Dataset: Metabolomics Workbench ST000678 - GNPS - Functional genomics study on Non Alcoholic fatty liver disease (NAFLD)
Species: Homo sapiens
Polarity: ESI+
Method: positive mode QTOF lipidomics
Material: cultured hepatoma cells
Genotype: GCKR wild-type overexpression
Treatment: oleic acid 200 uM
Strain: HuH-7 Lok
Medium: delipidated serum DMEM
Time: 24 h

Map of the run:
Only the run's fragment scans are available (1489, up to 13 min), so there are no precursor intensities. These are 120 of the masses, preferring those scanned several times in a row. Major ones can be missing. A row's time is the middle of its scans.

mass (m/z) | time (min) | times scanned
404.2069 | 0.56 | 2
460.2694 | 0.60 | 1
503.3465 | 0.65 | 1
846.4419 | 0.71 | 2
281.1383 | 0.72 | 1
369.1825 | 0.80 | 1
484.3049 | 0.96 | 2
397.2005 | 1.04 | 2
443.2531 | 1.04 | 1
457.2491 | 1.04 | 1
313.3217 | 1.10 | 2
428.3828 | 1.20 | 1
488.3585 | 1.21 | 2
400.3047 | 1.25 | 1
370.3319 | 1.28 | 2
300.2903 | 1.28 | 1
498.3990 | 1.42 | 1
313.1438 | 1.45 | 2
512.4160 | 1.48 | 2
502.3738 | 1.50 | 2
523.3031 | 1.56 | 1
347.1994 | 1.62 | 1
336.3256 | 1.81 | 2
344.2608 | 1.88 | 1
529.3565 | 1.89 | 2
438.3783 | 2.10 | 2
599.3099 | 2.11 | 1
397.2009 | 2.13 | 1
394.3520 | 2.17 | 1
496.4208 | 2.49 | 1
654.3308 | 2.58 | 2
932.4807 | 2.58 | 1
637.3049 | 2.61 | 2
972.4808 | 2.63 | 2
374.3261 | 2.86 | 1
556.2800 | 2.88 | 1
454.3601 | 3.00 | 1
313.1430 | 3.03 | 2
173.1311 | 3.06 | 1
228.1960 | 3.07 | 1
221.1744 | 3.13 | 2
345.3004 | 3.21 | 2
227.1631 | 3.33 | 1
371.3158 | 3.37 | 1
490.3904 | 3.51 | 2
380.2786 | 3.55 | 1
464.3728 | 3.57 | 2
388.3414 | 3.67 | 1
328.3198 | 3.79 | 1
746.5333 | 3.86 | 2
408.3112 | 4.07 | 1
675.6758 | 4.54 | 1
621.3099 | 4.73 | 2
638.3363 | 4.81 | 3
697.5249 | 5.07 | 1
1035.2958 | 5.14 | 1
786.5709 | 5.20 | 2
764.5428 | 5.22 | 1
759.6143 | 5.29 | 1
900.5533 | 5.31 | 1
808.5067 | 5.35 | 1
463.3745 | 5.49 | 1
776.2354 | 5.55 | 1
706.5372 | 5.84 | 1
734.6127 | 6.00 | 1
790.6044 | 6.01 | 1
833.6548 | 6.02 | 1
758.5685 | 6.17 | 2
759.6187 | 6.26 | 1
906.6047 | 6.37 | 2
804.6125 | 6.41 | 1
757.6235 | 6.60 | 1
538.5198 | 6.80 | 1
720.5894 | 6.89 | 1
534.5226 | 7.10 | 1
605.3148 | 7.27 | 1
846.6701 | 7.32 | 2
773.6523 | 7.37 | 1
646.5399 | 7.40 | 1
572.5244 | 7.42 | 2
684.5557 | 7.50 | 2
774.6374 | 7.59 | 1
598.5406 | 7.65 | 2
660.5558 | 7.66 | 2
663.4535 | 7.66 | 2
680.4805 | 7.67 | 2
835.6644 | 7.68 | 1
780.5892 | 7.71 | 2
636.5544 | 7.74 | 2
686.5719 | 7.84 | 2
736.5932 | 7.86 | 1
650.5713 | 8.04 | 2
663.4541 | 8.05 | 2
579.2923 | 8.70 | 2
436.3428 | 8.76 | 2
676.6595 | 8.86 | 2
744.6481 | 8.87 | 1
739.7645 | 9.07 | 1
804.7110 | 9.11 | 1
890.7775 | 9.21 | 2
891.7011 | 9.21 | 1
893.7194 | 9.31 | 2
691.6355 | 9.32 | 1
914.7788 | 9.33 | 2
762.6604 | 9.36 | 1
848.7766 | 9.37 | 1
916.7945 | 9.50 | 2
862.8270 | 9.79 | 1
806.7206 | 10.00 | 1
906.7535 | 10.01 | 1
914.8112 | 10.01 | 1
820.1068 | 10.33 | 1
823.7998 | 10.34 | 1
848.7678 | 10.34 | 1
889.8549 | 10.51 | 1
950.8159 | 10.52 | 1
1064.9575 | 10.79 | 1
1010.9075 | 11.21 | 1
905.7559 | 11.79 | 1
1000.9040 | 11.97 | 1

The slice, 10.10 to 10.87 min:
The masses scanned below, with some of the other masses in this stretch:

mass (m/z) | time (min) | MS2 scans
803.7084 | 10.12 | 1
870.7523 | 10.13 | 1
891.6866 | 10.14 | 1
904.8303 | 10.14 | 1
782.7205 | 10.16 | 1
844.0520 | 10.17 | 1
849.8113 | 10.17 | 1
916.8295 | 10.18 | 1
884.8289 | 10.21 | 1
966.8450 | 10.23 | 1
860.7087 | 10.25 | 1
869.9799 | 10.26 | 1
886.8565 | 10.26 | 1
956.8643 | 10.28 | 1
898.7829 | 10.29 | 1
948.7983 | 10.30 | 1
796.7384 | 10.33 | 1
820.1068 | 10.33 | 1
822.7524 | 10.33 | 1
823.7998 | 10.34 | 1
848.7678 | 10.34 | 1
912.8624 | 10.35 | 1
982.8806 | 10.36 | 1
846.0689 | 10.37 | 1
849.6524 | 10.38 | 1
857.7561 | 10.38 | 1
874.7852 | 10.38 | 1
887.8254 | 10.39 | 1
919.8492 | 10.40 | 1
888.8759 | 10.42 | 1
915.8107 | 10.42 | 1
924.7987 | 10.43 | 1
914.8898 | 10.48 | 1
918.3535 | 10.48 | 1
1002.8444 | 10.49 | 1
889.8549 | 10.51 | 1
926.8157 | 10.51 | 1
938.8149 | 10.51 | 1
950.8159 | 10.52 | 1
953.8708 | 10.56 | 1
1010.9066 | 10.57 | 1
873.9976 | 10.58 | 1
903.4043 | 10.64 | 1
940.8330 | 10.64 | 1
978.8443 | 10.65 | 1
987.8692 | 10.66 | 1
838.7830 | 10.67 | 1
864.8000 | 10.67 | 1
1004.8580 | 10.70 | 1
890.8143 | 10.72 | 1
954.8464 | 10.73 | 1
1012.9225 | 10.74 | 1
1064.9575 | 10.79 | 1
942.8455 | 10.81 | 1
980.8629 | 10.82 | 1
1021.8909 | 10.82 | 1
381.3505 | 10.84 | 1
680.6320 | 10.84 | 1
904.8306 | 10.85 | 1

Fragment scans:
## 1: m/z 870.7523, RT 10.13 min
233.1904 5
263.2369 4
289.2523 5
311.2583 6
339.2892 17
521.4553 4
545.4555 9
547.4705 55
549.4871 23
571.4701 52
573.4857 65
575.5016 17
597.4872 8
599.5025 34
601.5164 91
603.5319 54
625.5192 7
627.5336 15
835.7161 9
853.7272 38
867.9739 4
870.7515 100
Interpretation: triacylglycerol; TG 52:5; C55H96O6; [M+NH4]+.
Peaks:
- 870.7515 = C55H100NO6+ precursor
- 853.7272 = C55H97O6+
- 835.7161 = C55H95O5+
- 627.5336 = C41H71O4+
- 625.5192 = C41H69O4+
- 603.5319 = C39H71O4+
- 601.5164 = C39H69O4+
- 599.5025 = C39H67O4+
- 597.4872 = C39H65O4+
- 575.5016 = C37H67O4+
- 573.4857 = C37H65O4+
- 571.4701 = C37H63O4+
- 549.4871 = C35H65O4+
- 547.4705 = C35H63O4+
- 545.4555 = C35H61O4+
- 521.4553 = C33H61O4+
- 339.2892 = C21H39O3+
- 311.2583 = C19H35O3+
- 289.2523 = C20H33O+
- 263.2369 = C18H31O+
- 233.1904 = C16H25O+

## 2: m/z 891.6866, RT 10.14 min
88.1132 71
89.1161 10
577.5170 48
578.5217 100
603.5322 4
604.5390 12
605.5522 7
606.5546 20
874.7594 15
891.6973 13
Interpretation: Comes out with scan 1, and the two masses fit one molecule, C55H96O6, as [M+NH4]+ there and [M+K]+ here. So this ion is probably C55H96KO6+.
Peaks:
- 605.5522 = C39H73O4+
- 603.5322 = C39H71O4+
- 578.5217 = C39H71K+•
- 577.5170 = C37H69O4+

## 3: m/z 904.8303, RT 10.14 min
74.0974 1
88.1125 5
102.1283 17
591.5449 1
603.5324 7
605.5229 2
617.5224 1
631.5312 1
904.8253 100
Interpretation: Best ion formula, uncertain: C57H110NO6+. (p = 0.86).
Peaks:
- 904.8253 = C57H110NO6+ precursor
- 603.5324 = C39H71O4+

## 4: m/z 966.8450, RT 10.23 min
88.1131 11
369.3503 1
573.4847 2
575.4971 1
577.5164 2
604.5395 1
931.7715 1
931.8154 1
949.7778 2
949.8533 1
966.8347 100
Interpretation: Best ion formula, uncertain: C62H112NO6+. A better scan would help confirm this. (p = 0.72).
Peaks:
- 931.8154 = C62H107O5+
- 577.5164 = C37H69O4+
- 573.4847 = C37H65O4+
- 369.3503 = C27H45+

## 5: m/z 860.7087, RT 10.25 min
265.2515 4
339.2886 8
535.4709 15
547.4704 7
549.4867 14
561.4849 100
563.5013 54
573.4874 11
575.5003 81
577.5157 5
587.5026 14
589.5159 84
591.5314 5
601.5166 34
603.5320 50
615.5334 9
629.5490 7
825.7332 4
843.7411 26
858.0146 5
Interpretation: Ion formula C51H99KNO6+; adduct and structure open. This ion alone may not settle the call. (p = 0.91).
Peaks:
- 603.5320 = C39H71O4+
- 591.5314 = C38H71O4+
- 589.5159 = C38H69O4+
- 577.5157 = C37H69O4+
- 575.5003 = C37H67O4+
- 563.5013 = C36H67O4+
- 561.4849 = C36H65O4+
- 549.4867 = C35H65O4+
- 547.4704 = C35H63O4+
- 535.4709 = C34H63O4+
- 339.2886 = C21H39O3+
- 265.2515 = C18H33O+

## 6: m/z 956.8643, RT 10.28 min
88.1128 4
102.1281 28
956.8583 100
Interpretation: Best ion formula, uncertain: C61H114NO6+. A better scan would help confirm this. (p = 0.70)

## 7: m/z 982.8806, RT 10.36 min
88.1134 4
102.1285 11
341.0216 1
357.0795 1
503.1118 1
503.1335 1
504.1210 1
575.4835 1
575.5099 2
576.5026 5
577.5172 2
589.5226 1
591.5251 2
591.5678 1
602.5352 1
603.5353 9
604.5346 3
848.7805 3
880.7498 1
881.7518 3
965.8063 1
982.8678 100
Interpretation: Best ion formula, uncertain: C63H116NO6+. (p = 0.88). Likely class: Glycerolipids.
Peaks:
- 880.7498 = C57H100O6+•
- 848.7805 = C57H102NO3+
- 604.5346 = C38H70NO4+
- 603.5353 = C39H71O4+
- 602.5352 = C35H72NO6+
- 591.5678 = C39H75O3+
- 591.5251 = C37H69NO4+•
- 589.5226 = C38H69O4+
- 577.5172 = C37H69O4+
- 576.5026 = C36H66NO4+

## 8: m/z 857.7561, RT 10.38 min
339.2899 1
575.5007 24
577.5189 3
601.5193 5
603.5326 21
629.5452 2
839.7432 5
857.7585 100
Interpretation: Best ion formula, uncertain: C55H101O6+.
Peaks:
- 857.7585 = C55H101O6+ precursor
- 839.7432 = C55H99O5+
- 603.5326 = C39H71O4+
- 601.5193 = C39H69O4+
- 577.5189 = C37H69O4+
- 575.5007 = C37H67O4+
- 339.2899 = C21H39O3+

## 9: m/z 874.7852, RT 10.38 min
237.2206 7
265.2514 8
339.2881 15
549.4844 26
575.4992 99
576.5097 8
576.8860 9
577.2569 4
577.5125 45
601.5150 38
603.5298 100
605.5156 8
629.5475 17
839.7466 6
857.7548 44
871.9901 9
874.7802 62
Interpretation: Level 3: TG 52:3 | C55H100O6 | [M+NH4]+. Only the total of carbons and double bonds is known.
Peaks:
- 874.7802 = C55H104NO6+ precursor
- 857.7548 = C55H101O6+
- 839.7466 = C55H99O5+
- 629.5475 = C41H73O4+
- 605.5156 = C38H69O5+
- 601.5150 = C39H69O4+
- 575.4992 = C37H67O4+
- 549.4844 = C35H65O4+
- 339.2881 = C21H39O3+
- 265.2514 = C18H33O+
- 237.2206 = C16H29O+

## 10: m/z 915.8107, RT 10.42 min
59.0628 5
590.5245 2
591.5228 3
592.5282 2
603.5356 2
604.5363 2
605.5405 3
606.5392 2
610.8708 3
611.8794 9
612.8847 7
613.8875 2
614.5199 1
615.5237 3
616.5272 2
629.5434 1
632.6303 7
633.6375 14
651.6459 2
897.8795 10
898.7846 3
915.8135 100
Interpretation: Ion formula C57H107N2O6+; adduct and structure open. This ion alone may not settle the call. (p = 0.97).
Peaks:
- 915.8135 = C57H107N2O6+ precursor
- 898.7846 = C57H104NO6+
- 651.6459 = C46H83O+
- 633.6375 = C46H81+
- 632.6303 = C42H82NO2+
- 629.5434 = C36H73N2O6+
- 616.5272 = C39H70NO4+
- 615.5237 = C39H69NO4+•
- 605.5405 = C38H71NO4+•
- 603.5356 = C39H71O4+
- 592.5282 = C37H70NO4+
- 591.5228 = C37H69NO4+•

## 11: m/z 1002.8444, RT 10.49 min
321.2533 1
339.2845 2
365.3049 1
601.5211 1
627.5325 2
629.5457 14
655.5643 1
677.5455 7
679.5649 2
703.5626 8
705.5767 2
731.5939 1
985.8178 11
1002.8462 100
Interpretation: Level 3: TG 62:9 | C65H108O6 | [M+NH4]+.
Peaks:
- 1002.8462 = C65H112NO6+ precursor
- 985.8178 = C65H109O6+
- 731.5939 = C49H79O4+
- 705.5767 = C47H77O4+
- 703.5626 = C47H75O4+
- 679.5649 = C45H75O4+
- 677.5455 = C45H73O4+
- 655.5643 = C43H75O4+
- 629.5457 = C41H73O4+
- 627.5325 = C41H71O4+
- 601.5211 = C39H69O4+
- 365.3049 = C23H41O3+

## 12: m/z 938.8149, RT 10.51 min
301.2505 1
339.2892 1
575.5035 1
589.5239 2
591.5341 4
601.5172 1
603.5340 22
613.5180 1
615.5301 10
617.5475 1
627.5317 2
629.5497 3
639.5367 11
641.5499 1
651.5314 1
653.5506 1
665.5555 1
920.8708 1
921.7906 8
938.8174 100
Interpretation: [M+NH4]+ of TG 57:6, C60H104O6 (rule-based lipid annotation).
Peaks:
- 938.8174 = C60H108NO6+ precursor
- 921.7906 = C60H105O6+
- 665.5555 = C44H73O4+
- 653.5506 = C43H73O4+
- 651.5314 = C43H71O4+
- 641.5499 = C42H73O4+
- 639.5367 = C42H71O4+
- 629.5497 = C41H73O4+
- 627.5317 = C41H71O4+
- 617.5475 = C40H73O4+
- 615.5301 = C40H71O4+
- 613.5180 = C40H69O4+
- 603.5340 = C39H71O4+
- 601.5172 = C39H69O4+
- 591.5341 = C38H71O4+
- 575.5035 = C37H67O4+
- 339.2892 = C21H39O3+
- 301.2505 = C21H33O+

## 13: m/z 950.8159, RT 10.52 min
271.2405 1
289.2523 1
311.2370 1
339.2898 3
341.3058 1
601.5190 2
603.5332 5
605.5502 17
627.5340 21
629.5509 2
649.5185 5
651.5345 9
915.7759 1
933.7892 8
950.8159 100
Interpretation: Lipid: TG 58:7 (C61H104O6, [M+NH4]+).
Peaks:
- 950.8159 = C61H108NO6+ precursor
- 933.7892 = C61H105O6+
- 915.7759 = C61H103O5+
- 651.5345 = C43H71O4+
- 649.5185 = C43H69O4+
- 629.5509 = C41H73O4+
- 627.5340 = C41H71O4+
- 605.5502 = C39H73O4+
- 603.5332 = C39H71O4+
- 601.5190 = C39H69O4+
- 341.3058 = C21H41O3+
- 339.2898 = C21H39O3+
- 311.2370 = C22H31O+
- 289.2523 = C20H33O+
- 271.2405 = C20H31+

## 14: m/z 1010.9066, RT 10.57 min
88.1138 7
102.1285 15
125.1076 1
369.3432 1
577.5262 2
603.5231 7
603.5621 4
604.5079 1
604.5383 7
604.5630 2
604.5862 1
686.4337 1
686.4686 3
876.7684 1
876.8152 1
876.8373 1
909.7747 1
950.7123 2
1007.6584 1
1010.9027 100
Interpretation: Best ion formula, uncertain: C65H120NO6+. (p = 0.80).
Peaks:
- 1010.9027 = C65H120NO6+ precursor
- 876.8152 = C59H106NO3+
- 604.5862 = C43H74N+
- 604.5383 = C39H72O4+•
- 603.5621 = C39H73NO3+•
- 603.5231 = C38H69NO4+•
- 577.5262 = C40H67NO+•

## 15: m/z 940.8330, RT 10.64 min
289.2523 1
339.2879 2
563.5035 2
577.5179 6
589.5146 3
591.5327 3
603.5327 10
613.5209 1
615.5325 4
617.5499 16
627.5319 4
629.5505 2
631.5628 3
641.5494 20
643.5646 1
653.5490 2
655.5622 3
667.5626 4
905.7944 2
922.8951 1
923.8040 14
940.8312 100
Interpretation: triacylglycerol; TG 57:5; C60H106O6; [M+NH4]+.
Peaks:
- 940.8312 = C60H110NO6+ precursor
- 923.8040 = C60H107O6+
- 905.7944 = C60H105O5+
- 667.5626 = C44H75O4+
- 655.5622 = C43H75O4+
- 653.5490 = C43H73O4+
- 643.5646 = C42H75O4+
- 641.5494 = C42H73O4+
- 631.5628 = C41H75O4+
- 629.5505 = C41H73O4+
- 627.5319 = C41H71O4+
- 617.5499 = C40H73O4+
- 615.5325 = C40H71O4+
- 613.5209 = C40H69O4+
- 603.5327 = C39H71O4+
- 591.5327 = C38H71O4+
- 589.5146 = C38H69O4+
- 577.5179 = C37H69O4+
- 563.5035 = C36H67O4+
- 339.2879 = C21H39O3+
- 289.2523 = C20H33O+

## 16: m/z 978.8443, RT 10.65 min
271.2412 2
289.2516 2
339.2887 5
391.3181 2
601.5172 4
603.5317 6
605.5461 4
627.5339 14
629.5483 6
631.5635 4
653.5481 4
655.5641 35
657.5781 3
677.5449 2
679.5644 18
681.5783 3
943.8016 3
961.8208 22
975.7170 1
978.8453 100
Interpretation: [M+NH4]+ of TG 60:7, C63H108O6 (rule-based lipid annotation). Only the total of carbons and double bonds is known.
Peaks:
- 978.8453 = C63H112NO6+ precursor
- 961.8208 = C63H109O6+
- 681.5783 = C45H77O4+
- 679.5644 = C45H75O4+
- 657.5781 = C43H77O4+
- 655.5641 = C43H75O4+
- 653.5481 = C43H73O4+
- 631.5635 = C41H75O4+
- 629.5483 = C41H73O4+
- 627.5339 = C41H71O4+
- 605.5461 = C39H73O4+
- 603.5317 = C39H71O4+
- 601.5172 = C39H69O4+
- 391.3181 = C25H43O3+
- 339.2887 = C21H39O3+
- 289.2516 = C20H33O+
- 271.2412 = C20H31+

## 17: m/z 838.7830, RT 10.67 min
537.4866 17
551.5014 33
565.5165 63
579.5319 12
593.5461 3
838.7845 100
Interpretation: Lipid: TG 49:0 (C52H100O6, [M+NH4]+). Only the total of carbons and double bonds is known.
Peaks:
- 838.7845 = C52H104NO6+ precursor
- 593.5461 = C38H73O4+
- 579.5319 = C37H71O4+
- 565.5165 = C36H69O4+
- 551.5014 = C35H67O4+
- 537.4866 = C34H65O4+

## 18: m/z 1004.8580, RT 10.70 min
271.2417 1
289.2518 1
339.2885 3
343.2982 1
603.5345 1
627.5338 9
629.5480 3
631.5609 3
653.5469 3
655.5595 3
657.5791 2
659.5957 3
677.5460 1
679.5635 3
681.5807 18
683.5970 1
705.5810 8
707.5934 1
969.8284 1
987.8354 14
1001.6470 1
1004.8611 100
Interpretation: triacylglycerol; TG 62:8; C65H110O6; [M+NH4]+.
Peaks:
- 1004.8611 = C65H114NO6+ precursor
- 987.8354 = C65H111O6+
- 969.8284 = C65H109O5+
- 707.5934 = C47H79O4+
- 705.5810 = C47H77O4+
- 683.5970 = C45H79O4+
- 681.5807 = C45H77O4+
- 679.5635 = C45H75O4+
- 677.5460 = C45H73O4+
- 659.5957 = C43H79O4+
- 657.5791 = C43H77O4+
- 653.5469 = C43H73O4+
- 629.5480 = C41H73O4+
- 627.5338 = C41H71O4+
- 603.5345 = C39H71O4+
- 343.2982 = C24H39O+
- 339.2885 = C21H39O3+
- 289.2518 = C20H33O+
- 271.2417 = C20H31+

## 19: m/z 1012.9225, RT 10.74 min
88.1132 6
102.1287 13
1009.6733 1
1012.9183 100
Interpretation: Best ion formula, uncertain: C65H122NO6+. (p = 0.86) Likely class: Glycerolipids. A better scan would help confirm this.

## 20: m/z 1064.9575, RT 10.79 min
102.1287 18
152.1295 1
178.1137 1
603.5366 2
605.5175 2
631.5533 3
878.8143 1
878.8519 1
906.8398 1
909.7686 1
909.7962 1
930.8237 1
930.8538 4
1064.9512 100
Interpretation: Best ion formula, uncertain: C69H126NO6+. (p = 0.71).
Peaks:
- 1064.9512 = C69H126NO6+ precursor
- 909.7962 = C59H105O6+
- 878.8519 = C56H112NO5+
- 878.8143 = C55H108NO6+
- 631.5533 = C40H73NO4+•
- 603.5366 = C39H71O4+

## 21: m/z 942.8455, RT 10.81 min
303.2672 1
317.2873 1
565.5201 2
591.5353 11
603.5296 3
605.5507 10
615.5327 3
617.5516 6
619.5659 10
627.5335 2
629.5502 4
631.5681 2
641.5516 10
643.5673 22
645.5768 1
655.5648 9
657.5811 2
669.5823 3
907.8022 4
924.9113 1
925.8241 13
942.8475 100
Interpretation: [M+NH4]+ of TG 57:4, C60H108O6 (rule-based lipid annotation).
Peaks:
- 942.8475 = C60H112NO6+ precursor
- 925.8241 = C60H109O6+
- 669.5823 = C44H77O4+
- 657.5811 = C43H77O4+
- 655.5648 = C43H75O4+
- 645.5768 = C42H77O4+
- 643.5673 = C42H75O4+
- 641.5516 = C42H73O4+
- 631.5681 = C41H75O4+
- 629.5502 = C41H73O4+
- 627.5335 = C41H71O4+
- 619.5659 = C40H75O4+
- 617.5516 = C40H73O4+
- 615.5327 = C40H71O4+
- 605.5507 = C39H73O4+
- 591.5353 = C38H71O4+
- 565.5201 = C36H69O4+
- 303.2672 = C21H35O+

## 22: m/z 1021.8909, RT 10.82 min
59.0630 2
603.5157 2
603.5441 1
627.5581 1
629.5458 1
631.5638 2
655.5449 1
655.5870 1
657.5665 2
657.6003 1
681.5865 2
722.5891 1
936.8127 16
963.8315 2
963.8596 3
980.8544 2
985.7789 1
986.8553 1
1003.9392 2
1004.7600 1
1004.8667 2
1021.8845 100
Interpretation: Ion formula C65H117N2O6+; adduct and structure open. This ion alone may not settle the call. (p = 0.93).
Peaks:
- 1021.8845 = C65H117N2O6+ precursor
- 1004.8667 = C65H114NO6+
- 986.8553 = C65H112NO5+
- 980.8544 = C62H112N2O6+•
- 963.8596 = C63H113NO5+•
- 963.8315 = C63H111O6+
- 936.8127 = C64H106NO3+
- 681.5865 = C45H77O4+
- 657.5665 = C42H75NO4+•
- 655.5870 = C40H79O6+
- 655.5449 = C41H71N2O4+
- 627.5581 = C38H75O6+
- 603.5441 = C38H71N2O3+
- 603.5157 = C42H67O2+

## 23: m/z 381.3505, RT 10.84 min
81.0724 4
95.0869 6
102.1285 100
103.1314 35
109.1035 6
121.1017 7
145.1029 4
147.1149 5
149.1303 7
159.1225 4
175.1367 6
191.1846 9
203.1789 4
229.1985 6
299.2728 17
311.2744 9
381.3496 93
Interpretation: Fragments with one fitting formula: 121.1017 C9H13+, 102.1285 C6H16N+. No confident formula. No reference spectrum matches.

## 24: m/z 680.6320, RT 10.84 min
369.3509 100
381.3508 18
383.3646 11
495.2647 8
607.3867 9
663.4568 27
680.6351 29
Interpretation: CE 19:2, C46H78O2, [M+NH4]+; cholesteryl ester by its class-specific fragments.
Peaks:
- 680.6351 = C46H82NO2+ precursor
- 383.3646 = C28H47+
- 381.3508 = C28H45+
- 369.3509 = C27H45+

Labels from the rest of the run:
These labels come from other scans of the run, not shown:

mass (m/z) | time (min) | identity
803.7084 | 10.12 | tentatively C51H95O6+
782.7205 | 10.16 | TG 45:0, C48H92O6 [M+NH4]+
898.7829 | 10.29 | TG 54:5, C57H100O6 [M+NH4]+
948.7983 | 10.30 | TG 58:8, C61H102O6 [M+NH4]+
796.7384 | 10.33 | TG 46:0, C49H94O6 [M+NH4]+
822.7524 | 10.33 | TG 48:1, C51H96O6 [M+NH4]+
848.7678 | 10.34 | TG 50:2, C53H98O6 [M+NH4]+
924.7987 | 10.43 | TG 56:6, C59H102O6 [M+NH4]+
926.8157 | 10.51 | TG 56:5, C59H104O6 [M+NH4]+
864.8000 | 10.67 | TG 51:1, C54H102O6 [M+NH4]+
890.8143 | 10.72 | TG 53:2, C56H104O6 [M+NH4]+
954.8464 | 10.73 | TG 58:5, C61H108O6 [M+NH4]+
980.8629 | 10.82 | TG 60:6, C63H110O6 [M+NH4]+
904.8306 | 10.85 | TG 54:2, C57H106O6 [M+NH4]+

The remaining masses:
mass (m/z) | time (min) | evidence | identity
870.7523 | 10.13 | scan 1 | TG 52:5, C55H96O6 [M+NH4]+
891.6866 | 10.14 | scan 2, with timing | probably [M+K]+ of the molecule that gives 870.7523 (TG 52:5)
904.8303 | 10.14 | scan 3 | tentatively C57H110NO6+
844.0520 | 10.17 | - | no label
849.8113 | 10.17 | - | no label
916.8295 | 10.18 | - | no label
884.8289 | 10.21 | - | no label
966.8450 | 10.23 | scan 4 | tentatively C62H112NO6+
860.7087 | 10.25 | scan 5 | probably C51H99KNO6+
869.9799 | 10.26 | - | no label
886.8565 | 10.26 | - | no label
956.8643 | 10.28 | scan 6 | tentatively C61H114NO6+
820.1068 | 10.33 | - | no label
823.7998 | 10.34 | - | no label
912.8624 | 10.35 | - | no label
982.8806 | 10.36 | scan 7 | tentatively C63H116NO6+
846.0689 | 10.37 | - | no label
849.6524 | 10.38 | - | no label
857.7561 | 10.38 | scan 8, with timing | probably [M+H]+ of the molecule that gives 874.7852 (TG 52:3)
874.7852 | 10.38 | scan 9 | TG 52:3, C55H100O6 [M+NH4]+
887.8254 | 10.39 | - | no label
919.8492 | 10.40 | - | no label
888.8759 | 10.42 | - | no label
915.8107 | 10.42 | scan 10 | probably C57H107N2O6+
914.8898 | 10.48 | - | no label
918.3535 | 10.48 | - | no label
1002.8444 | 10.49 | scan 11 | TG 62:9, C65H108O6 [M+NH4]+
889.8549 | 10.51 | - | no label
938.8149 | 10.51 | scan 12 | TG 57:6, C60H104O6 [M+NH4]+
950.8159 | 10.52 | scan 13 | TG 58:7, C61H104O6 [M+NH4]+
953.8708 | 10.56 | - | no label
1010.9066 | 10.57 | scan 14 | tentatively C65H120NO6+
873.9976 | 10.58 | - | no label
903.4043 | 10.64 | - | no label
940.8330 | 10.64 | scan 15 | TG 57:5, C60H106O6 [M+NH4]+
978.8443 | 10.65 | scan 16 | TG 60:7, C63H108O6 [M+NH4]+
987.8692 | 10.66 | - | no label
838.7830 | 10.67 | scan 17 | TG 49:0, C52H100O6 [M+NH4]+
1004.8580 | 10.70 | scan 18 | TG 62:8, C65H110O6 [M+NH4]+
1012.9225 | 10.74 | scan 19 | tentatively C65H122NO6+
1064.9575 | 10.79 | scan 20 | tentatively C69H126NO6+
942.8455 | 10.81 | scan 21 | TG 57:4, C60H108O6 [M+NH4]+
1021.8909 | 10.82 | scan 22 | probably C65H117N2O6+
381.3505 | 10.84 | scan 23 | no label
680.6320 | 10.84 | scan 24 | CE 19:2, C46H78O2 [M+NH4]+

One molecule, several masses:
- At 10.13 min, 2 masses probably come from one molecule, TG 52:5 (C55H96O6): 870.7523 [M+NH4]+ and 891.6866 [M+K]+.
- At 10.38 min, 2 masses probably come from one molecule, TG 52:3 (C55H100O6): 874.7852 [M+NH4]+ and 857.7561 [M+H]+.